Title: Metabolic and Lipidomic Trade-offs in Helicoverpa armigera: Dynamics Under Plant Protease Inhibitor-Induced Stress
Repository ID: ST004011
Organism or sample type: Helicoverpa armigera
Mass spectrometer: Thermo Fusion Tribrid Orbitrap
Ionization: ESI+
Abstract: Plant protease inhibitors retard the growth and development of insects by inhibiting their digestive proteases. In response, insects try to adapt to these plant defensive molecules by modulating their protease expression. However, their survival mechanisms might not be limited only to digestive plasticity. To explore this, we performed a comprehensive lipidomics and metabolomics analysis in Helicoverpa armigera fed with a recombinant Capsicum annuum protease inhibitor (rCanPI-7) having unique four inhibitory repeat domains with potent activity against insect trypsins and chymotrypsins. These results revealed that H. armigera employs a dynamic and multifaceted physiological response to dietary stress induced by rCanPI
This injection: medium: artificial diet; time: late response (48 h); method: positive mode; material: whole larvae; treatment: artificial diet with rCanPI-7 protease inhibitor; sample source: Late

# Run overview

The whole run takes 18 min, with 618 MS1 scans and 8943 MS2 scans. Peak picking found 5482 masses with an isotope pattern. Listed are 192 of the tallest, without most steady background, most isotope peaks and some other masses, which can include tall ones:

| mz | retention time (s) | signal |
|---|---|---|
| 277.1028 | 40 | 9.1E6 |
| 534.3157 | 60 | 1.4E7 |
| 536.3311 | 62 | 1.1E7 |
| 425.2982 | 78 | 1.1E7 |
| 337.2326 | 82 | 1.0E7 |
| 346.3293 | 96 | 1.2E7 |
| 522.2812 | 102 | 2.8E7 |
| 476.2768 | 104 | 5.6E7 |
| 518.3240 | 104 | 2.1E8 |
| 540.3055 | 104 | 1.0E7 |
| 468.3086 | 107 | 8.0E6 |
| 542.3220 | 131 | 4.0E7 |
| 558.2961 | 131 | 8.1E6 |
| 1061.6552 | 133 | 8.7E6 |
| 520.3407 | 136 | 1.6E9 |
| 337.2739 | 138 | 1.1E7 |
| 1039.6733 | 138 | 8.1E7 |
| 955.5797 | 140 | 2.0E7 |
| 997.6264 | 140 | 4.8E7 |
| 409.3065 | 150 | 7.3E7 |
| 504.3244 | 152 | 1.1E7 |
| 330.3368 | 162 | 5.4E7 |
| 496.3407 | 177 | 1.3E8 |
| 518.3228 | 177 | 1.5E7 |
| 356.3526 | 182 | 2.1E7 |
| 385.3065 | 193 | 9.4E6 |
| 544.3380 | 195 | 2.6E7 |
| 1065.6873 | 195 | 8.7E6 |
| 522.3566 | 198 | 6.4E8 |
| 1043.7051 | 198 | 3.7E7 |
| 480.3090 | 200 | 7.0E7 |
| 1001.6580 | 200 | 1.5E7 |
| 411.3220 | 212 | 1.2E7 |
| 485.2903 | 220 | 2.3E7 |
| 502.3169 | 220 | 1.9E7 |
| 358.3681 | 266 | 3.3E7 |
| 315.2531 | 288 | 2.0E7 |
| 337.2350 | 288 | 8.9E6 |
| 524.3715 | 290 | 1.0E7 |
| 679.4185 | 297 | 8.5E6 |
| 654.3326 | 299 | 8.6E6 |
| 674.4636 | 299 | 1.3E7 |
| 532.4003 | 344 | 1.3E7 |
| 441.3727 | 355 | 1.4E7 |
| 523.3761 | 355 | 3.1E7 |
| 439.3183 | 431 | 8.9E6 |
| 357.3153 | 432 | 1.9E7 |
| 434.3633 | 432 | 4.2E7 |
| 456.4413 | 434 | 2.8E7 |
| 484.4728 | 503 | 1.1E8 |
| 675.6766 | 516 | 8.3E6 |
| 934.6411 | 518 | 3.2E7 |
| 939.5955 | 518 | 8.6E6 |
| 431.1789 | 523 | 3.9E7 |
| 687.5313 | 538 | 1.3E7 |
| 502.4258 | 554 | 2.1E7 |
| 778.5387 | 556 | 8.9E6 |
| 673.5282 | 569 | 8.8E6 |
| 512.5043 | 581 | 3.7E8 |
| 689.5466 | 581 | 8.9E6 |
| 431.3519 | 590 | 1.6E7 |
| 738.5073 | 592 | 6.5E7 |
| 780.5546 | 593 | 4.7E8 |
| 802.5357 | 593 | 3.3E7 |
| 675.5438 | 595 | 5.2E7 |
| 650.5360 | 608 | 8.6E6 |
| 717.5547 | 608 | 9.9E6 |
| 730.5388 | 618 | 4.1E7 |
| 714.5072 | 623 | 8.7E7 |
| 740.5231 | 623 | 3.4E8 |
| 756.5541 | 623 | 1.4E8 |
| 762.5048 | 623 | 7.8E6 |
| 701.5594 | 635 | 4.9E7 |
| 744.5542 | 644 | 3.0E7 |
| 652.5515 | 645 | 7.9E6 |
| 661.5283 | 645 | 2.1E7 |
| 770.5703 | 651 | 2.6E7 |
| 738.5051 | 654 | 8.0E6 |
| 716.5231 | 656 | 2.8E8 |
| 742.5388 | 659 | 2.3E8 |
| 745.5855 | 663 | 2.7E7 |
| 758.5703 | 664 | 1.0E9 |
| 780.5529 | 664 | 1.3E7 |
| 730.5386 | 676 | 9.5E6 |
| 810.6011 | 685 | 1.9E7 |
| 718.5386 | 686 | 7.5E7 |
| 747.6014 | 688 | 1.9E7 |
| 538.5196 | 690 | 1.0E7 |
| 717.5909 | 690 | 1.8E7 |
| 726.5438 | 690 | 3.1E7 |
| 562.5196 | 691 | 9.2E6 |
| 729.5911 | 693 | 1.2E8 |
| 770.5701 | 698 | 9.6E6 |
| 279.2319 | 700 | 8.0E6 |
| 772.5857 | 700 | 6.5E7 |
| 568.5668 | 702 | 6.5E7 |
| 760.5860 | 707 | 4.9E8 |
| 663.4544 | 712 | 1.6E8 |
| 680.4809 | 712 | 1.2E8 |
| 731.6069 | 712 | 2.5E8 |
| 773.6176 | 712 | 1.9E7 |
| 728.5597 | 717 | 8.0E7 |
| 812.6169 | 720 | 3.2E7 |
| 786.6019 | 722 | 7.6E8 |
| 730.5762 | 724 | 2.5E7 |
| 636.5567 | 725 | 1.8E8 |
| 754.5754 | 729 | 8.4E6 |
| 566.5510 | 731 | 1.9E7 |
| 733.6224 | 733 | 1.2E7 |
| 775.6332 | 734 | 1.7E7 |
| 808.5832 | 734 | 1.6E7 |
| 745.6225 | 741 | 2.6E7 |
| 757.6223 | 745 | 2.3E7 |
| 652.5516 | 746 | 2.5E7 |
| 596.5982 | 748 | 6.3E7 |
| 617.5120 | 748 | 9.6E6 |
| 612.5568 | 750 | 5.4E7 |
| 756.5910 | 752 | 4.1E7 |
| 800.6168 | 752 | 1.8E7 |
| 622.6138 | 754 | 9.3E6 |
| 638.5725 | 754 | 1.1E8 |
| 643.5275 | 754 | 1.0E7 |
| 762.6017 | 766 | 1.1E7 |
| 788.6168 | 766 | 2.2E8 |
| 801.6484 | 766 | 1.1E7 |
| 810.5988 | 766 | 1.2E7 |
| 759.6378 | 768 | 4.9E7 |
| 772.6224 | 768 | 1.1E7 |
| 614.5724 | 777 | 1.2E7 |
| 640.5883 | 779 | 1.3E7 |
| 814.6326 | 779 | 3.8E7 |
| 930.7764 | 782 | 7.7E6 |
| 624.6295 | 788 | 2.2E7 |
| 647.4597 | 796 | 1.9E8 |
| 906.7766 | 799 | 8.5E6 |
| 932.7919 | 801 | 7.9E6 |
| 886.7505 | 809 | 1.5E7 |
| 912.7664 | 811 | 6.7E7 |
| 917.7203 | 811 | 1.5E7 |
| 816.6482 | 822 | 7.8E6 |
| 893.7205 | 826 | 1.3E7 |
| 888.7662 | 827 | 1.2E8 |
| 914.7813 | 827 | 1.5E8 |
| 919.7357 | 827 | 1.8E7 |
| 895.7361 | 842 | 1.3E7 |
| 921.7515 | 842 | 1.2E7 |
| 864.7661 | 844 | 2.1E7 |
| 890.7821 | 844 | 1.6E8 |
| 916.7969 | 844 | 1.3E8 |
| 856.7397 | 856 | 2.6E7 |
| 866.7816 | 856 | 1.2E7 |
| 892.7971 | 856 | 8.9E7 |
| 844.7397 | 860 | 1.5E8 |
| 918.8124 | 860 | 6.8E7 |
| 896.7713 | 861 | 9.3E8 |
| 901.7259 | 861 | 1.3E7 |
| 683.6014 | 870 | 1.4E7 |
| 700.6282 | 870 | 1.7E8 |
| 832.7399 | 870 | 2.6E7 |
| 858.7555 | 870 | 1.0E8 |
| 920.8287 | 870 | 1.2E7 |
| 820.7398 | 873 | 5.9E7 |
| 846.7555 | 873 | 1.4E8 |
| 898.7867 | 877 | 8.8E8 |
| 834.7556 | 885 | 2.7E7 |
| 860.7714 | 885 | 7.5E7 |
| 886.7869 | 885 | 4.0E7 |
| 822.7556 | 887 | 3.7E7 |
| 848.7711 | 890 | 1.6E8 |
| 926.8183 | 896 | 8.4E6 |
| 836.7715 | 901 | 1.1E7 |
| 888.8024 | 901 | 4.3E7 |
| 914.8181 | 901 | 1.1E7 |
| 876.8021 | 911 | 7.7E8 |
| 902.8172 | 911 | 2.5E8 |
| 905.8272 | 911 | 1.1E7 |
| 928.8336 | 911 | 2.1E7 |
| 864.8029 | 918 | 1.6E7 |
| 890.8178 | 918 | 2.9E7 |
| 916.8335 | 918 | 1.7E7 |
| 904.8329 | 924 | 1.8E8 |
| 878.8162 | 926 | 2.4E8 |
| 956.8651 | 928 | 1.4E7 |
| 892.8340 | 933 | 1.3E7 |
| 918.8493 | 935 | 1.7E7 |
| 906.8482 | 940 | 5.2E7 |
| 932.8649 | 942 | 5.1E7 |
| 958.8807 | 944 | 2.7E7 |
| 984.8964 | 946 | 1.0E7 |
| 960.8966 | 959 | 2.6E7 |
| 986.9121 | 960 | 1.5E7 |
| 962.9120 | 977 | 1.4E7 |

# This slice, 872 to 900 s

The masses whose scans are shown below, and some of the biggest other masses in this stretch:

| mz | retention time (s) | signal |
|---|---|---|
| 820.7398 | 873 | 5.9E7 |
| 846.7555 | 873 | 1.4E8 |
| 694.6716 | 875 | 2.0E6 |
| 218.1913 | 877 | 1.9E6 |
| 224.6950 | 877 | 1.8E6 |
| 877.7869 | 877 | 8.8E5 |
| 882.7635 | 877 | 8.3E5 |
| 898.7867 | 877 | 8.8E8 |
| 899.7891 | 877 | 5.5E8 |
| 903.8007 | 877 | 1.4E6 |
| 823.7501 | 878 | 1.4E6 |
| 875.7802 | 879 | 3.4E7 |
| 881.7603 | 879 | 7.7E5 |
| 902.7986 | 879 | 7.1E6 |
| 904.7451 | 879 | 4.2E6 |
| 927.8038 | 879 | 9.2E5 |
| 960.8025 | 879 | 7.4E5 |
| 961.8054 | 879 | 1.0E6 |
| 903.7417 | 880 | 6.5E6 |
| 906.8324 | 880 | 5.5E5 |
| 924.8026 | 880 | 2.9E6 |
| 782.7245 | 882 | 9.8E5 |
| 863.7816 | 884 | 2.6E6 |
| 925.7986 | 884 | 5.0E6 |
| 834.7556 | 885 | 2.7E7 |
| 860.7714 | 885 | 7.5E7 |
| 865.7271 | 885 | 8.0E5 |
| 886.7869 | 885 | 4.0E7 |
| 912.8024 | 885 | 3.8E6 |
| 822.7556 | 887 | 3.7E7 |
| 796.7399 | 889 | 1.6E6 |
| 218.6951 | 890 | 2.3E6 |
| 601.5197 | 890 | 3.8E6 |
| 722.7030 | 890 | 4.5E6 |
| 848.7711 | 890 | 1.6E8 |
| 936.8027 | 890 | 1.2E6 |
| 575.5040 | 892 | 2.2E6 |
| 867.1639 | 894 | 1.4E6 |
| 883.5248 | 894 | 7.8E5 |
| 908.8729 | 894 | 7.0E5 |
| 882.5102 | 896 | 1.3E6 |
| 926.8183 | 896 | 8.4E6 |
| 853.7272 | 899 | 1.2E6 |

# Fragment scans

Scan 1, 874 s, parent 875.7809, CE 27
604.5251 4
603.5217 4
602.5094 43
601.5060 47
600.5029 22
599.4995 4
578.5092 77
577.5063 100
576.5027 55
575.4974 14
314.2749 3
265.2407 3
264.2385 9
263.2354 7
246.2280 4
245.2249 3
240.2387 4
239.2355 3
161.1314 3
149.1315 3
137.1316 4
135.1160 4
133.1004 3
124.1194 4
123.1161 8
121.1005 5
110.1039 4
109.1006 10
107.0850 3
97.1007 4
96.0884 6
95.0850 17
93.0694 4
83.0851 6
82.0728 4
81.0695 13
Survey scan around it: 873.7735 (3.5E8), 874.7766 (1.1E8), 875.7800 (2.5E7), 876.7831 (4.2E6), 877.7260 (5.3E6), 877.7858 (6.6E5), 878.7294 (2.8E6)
Ion formula probably C54H103N2O6+. Estimated probability 0.55.
Fragment ions: 81.0695 C6H9+; 83.0851 C6H11+; 95.0850 C7H11+; 109.1006 C8H13+; 121.1005 C9H13+; 123.1161 C9H15+; 263.2354 C18H31O+; 575.4974 C32H67N2O6+; 578.5092 C36H68NO4+; 602.5094 C38H68NO4+
Candidates for C54H99NO6 [M+NH4]+, with the chance of each: CCCCCC=CCC=CCCCCCCCC(=O)OC(COC(=O)CCCCCCCC=CCCCCCCCN)COC(=O)CCCCCCCCCCCCCCC (in silico): 7%; CCCCCC=CCC=CCCCCCCCC(=O)OCC(COC(=O)CCCCCCCC=CCCCCCCCN)OC(=O)CCCCCCCCCCCCCCC (in silico): 4%; something else: 89%

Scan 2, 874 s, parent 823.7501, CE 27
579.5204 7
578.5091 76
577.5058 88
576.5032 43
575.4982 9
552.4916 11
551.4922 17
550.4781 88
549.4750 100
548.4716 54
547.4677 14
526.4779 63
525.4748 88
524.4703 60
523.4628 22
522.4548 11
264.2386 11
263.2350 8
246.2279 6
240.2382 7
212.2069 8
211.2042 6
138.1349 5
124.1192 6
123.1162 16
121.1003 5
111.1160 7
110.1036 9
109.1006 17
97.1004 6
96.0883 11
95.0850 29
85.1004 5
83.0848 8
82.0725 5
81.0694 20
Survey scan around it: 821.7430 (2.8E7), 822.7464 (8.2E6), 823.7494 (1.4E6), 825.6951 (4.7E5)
Ion formula probably C50H99N2O6+.

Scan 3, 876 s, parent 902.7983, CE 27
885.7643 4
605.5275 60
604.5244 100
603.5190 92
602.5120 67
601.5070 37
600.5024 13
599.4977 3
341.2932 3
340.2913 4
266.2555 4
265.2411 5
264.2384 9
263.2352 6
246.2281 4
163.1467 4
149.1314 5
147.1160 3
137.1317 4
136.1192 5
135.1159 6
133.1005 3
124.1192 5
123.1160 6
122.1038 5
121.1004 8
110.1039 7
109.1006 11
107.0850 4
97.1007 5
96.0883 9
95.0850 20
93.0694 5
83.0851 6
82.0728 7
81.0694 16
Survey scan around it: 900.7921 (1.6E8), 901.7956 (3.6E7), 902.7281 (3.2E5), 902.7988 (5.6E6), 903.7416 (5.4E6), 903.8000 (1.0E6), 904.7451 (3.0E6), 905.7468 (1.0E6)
Small ions: 149.1314 C11H17+, 135.1159 C10H15+, 123.1160 C9H15+, 121.1004 C9H13+, 109.1006 C8H13+, 95.0850 C7H11+, 83.0851 C6H11+, 81.0694 C6H9+.

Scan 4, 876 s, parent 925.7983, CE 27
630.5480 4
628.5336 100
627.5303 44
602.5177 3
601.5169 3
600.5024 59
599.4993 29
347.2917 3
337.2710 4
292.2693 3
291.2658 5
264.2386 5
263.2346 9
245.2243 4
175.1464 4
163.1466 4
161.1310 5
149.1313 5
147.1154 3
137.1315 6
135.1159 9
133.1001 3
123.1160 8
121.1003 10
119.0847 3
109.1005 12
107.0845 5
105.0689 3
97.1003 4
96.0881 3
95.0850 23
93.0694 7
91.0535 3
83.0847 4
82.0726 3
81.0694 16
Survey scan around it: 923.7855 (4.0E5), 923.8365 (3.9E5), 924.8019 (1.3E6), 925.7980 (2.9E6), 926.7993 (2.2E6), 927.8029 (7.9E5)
Small ions: 137.1315 C10H17+, 135.1159 C10H15+, 123.1160 C9H15+, 121.1003 C9H13+, 109.1005 C8H13+, 95.0850 C7H11+, 93.0694 C7H9+, 81.0694 C6H9+. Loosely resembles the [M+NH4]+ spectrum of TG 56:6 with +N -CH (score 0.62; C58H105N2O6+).

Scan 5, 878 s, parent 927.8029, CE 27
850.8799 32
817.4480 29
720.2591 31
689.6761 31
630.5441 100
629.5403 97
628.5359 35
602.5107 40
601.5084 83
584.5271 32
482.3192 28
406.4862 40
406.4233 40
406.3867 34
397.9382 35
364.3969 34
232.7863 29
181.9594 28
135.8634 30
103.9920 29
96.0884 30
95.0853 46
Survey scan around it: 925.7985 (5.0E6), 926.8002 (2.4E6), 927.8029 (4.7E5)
Ion formula probably C59H107O7+. This ion alone may not settle the call.

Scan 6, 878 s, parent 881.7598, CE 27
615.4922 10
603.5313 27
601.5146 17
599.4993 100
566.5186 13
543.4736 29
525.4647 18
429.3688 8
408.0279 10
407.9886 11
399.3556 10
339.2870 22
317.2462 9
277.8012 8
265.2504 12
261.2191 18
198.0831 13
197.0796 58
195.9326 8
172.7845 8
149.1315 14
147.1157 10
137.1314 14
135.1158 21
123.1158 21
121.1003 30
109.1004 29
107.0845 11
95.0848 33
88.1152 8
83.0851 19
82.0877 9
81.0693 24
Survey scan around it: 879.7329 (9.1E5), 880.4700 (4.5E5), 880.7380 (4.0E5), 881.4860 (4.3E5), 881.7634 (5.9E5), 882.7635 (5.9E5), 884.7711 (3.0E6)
Likely formula C57H100O6 ([M+H]+, ion C57H101O6+). Estimated probability 0.92.
Fragment ions: 81.0693 C6H9+; 83.0851 C6H11+; 95.0848 C7H11+; 107.0845 C8H11+; 109.1004 C8H13+; 121.1003 C9H13+; 123.1158 C9H15+; 135.1158 C10H15+; 137.1314 C10H17+; 147.1157 C11H15+; 149.1315 C11H17+; 197.0796 C10H13O4+; 261.2191 C18H29O+; 265.2504 C18H33O+; 317.2462 C21H33O2+; 339.2870 C21H39O3+; 429.3688 C29H49O2+; 525.4647 C36H61O2+; 543.4736 C36H63O3+; 599.4993 C39H67O4+; 601.5146 C39H69O4+; 603.5313 C39H71O4+; 615.4922 C39H67O5+

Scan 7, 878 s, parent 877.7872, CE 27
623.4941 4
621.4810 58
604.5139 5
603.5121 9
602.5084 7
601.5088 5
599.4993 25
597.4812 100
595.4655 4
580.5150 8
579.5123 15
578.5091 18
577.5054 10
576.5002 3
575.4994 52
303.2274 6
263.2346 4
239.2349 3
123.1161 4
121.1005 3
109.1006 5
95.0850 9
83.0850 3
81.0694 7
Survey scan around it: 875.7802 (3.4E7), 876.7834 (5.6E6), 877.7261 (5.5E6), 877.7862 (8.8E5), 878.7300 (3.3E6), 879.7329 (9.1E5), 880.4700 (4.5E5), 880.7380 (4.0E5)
Composition C55H105O7+; not identified further. This ion alone may not settle the call. The spectrum may be mixed.

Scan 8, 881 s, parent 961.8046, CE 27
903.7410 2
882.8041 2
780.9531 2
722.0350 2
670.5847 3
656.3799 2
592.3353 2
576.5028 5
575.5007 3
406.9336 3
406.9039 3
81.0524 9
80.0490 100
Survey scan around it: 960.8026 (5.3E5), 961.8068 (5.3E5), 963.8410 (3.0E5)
Ion formula probably C62H106NO6+. What was isolated is the M+1 isotope of that ion. Estimated probability 0.76.

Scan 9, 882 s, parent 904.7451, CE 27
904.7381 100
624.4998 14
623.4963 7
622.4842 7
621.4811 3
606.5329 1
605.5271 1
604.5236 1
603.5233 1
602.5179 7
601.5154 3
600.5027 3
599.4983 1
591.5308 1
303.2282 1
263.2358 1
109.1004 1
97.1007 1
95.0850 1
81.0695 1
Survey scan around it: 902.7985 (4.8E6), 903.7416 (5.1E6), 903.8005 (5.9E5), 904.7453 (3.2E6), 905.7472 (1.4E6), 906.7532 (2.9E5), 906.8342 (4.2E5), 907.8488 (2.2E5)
Ion formula probably C57H100NaO6+. What was isolated is the M+1 isotope of that ion.

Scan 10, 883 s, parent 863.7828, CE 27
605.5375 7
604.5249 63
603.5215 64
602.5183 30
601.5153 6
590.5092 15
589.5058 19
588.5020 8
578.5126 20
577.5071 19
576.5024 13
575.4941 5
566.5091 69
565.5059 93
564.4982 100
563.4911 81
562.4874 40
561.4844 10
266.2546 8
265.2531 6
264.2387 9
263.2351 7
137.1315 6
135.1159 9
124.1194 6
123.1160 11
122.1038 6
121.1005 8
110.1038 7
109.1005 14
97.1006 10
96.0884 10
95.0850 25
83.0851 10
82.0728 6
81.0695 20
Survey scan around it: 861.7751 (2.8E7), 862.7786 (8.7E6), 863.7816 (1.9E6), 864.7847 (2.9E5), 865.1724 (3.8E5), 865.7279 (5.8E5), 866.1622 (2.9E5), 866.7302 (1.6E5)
Composition C53H103N2O6+; not identified further. This ion alone may not settle the call.

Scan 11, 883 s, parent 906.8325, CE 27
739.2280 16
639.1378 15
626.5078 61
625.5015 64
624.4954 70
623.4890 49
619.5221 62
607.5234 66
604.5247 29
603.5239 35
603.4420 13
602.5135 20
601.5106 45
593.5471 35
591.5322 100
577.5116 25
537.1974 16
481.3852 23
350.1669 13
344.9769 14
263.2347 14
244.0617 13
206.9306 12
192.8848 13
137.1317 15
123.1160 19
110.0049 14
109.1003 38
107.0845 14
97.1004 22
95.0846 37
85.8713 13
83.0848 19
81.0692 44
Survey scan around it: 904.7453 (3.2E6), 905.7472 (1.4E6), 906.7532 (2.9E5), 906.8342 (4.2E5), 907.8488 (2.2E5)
Small ions: 137.1317 C10H17+, 123.1160 C9H15+, 109.1003 C8H13+, 107.0845 C8H11+, 97.1004 C7H13+, 95.0846 C7H11+, 83.0848 C6H11+, 81.0692 C6H9+.

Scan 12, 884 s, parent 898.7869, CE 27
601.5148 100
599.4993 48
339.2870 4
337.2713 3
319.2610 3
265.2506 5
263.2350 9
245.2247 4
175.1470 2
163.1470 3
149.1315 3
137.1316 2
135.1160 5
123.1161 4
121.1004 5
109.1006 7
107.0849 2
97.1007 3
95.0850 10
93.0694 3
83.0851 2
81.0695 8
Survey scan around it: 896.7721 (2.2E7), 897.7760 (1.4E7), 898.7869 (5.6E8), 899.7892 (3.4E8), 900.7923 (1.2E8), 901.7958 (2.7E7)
Appears at about the same time as scan 6, and together they fit one molecule, C57H100O6, as [M+H]+ there and [M+NH4]+ here. [M+NH4]+ of TG 54:5, C57H100O6 (rule-based lipid annotation).
Fragment ions: 81.0695 C6H9+; 95.0850 C7H11+; 109.1006 C8H13+; 121.1004 C9H13+; 123.1161 C9H15+; 135.1160 C10H15+; 263.2350 C18H31O+; 265.2506 C18H33O+; 599.4993 C39H67O4+; 601.5148 C39H69O4+

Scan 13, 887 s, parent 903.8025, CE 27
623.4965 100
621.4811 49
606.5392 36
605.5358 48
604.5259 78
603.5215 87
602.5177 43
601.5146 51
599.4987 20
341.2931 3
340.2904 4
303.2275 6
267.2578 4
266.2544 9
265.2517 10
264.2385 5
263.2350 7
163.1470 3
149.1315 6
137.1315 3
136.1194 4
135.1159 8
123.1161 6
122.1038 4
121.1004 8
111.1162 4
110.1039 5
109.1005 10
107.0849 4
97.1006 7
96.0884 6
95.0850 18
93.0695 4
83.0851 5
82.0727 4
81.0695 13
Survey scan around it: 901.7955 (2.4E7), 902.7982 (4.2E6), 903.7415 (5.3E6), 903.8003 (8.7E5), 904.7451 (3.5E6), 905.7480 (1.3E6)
Composition C57H107O7+; not identified further. This ion alone may not settle the call. The spectrum may be mixed.

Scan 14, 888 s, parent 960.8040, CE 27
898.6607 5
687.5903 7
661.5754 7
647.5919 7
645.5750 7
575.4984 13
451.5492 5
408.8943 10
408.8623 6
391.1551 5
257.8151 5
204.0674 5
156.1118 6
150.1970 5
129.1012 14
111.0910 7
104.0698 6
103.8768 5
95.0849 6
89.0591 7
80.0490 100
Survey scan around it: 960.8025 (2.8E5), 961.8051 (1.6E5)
Ion formula probably C62H106NO6+. This scan alone may not settle the call. Estimated probability 0.77.
Fragment ions: 95.0849 C7H11+; 575.4984 C37H67O4+; 647.5919 C42H79O4+

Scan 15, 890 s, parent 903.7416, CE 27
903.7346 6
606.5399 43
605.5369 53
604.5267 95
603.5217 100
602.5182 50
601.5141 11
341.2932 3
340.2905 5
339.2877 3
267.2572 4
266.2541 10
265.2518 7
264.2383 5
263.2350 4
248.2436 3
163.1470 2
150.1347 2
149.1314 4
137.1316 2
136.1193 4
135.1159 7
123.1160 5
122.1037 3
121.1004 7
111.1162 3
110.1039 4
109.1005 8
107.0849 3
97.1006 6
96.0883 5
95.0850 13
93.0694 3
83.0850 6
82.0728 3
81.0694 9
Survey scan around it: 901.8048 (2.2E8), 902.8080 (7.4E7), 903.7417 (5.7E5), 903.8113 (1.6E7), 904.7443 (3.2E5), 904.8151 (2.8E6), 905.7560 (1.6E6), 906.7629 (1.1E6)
Appears at about the same time as scan 12, and the two masses fit one molecule, C57H100O6, as [M+NH4]+ there and [M+Na]+ here. That would make the ion C57H100NaO6+.

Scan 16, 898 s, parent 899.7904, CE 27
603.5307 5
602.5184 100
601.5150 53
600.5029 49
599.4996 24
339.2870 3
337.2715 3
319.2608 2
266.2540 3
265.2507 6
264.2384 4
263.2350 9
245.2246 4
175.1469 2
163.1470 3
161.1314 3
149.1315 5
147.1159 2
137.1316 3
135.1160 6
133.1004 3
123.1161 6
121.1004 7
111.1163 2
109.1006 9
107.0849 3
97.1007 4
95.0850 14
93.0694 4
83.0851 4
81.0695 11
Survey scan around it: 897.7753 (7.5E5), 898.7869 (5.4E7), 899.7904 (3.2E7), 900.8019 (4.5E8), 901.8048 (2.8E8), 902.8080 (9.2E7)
Composition C57H104NO6+; not identified further. What was isolated is the M+1 isotope of that ion.

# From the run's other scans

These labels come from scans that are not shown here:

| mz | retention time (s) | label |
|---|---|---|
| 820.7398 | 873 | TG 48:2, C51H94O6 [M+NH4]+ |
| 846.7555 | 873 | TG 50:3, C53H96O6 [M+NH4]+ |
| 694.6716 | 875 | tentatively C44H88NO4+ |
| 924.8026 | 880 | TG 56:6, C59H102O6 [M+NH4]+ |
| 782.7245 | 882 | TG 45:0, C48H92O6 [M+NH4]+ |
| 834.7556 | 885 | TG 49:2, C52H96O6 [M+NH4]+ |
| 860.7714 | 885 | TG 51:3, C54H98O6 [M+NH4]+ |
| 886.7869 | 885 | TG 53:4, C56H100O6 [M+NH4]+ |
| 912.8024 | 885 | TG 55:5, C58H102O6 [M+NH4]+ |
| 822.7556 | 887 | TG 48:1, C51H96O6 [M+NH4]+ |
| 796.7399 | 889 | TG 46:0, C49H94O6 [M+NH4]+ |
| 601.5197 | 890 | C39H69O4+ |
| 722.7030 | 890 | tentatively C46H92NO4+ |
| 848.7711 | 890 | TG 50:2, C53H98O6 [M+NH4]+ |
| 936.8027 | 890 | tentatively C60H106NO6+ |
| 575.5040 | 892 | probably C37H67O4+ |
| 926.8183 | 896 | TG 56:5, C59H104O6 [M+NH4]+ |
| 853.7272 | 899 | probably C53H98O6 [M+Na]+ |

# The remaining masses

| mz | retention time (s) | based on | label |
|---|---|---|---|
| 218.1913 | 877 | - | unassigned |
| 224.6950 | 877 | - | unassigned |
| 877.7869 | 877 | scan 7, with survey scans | probably an isotope peak of 872.7715, and not the ion that its scan alone suggests |
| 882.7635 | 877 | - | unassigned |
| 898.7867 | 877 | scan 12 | TG 54:5, C57H100O6 [M+NH4]+ |
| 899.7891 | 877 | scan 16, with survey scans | probably an isotope peak of 898.7867 |
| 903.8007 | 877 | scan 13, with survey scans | probably an isotope peak of 902.7986, and not the ion that its scan alone suggests |
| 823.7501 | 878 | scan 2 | tentatively C50H99N2O6+ |
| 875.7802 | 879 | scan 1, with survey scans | probably an isotope peak of 872.7715, and not the ion that its scan alone suggests |
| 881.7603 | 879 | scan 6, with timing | probably [M+H]+ of the molecule that gives 898.7867 (TG 54:5) |
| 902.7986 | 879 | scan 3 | unassigned |
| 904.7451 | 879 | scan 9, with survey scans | probably an isotope peak of 903.7417 |
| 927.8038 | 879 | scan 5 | tentatively C59H107O7+ |
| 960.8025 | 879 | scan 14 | tentatively C62H106NO6+ |
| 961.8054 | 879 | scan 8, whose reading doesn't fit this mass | unassigned |
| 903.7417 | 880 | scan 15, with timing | probably [M+Na]+ of the molecule that gives 898.7867 (TG 54:5) |
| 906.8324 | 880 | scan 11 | unassigned |
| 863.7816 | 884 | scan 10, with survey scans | probably an isotope peak of 860.7714, and not the ion that its scan alone suggests |
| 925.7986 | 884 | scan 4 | unassigned |
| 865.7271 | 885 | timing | probably [M+Na]+ of the molecule that gives 860.7714 (TG 51:3) |
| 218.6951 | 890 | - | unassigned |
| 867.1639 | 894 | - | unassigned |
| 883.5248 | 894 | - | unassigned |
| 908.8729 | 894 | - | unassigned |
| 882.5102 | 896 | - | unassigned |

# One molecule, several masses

- At 877 s, 3 masses probably come from one molecule, TG 54:5 (C57H100O6): 898.7867 [M+NH4]+, 881.7603 [M+H]+ and 903.7417 [M+Na]+.
- At 885 s, 2 masses probably come from one molecule, TG 51:3 (C54H98O6): 860.7714 [M+NH4]+ and 865.7271 [M+Na]+.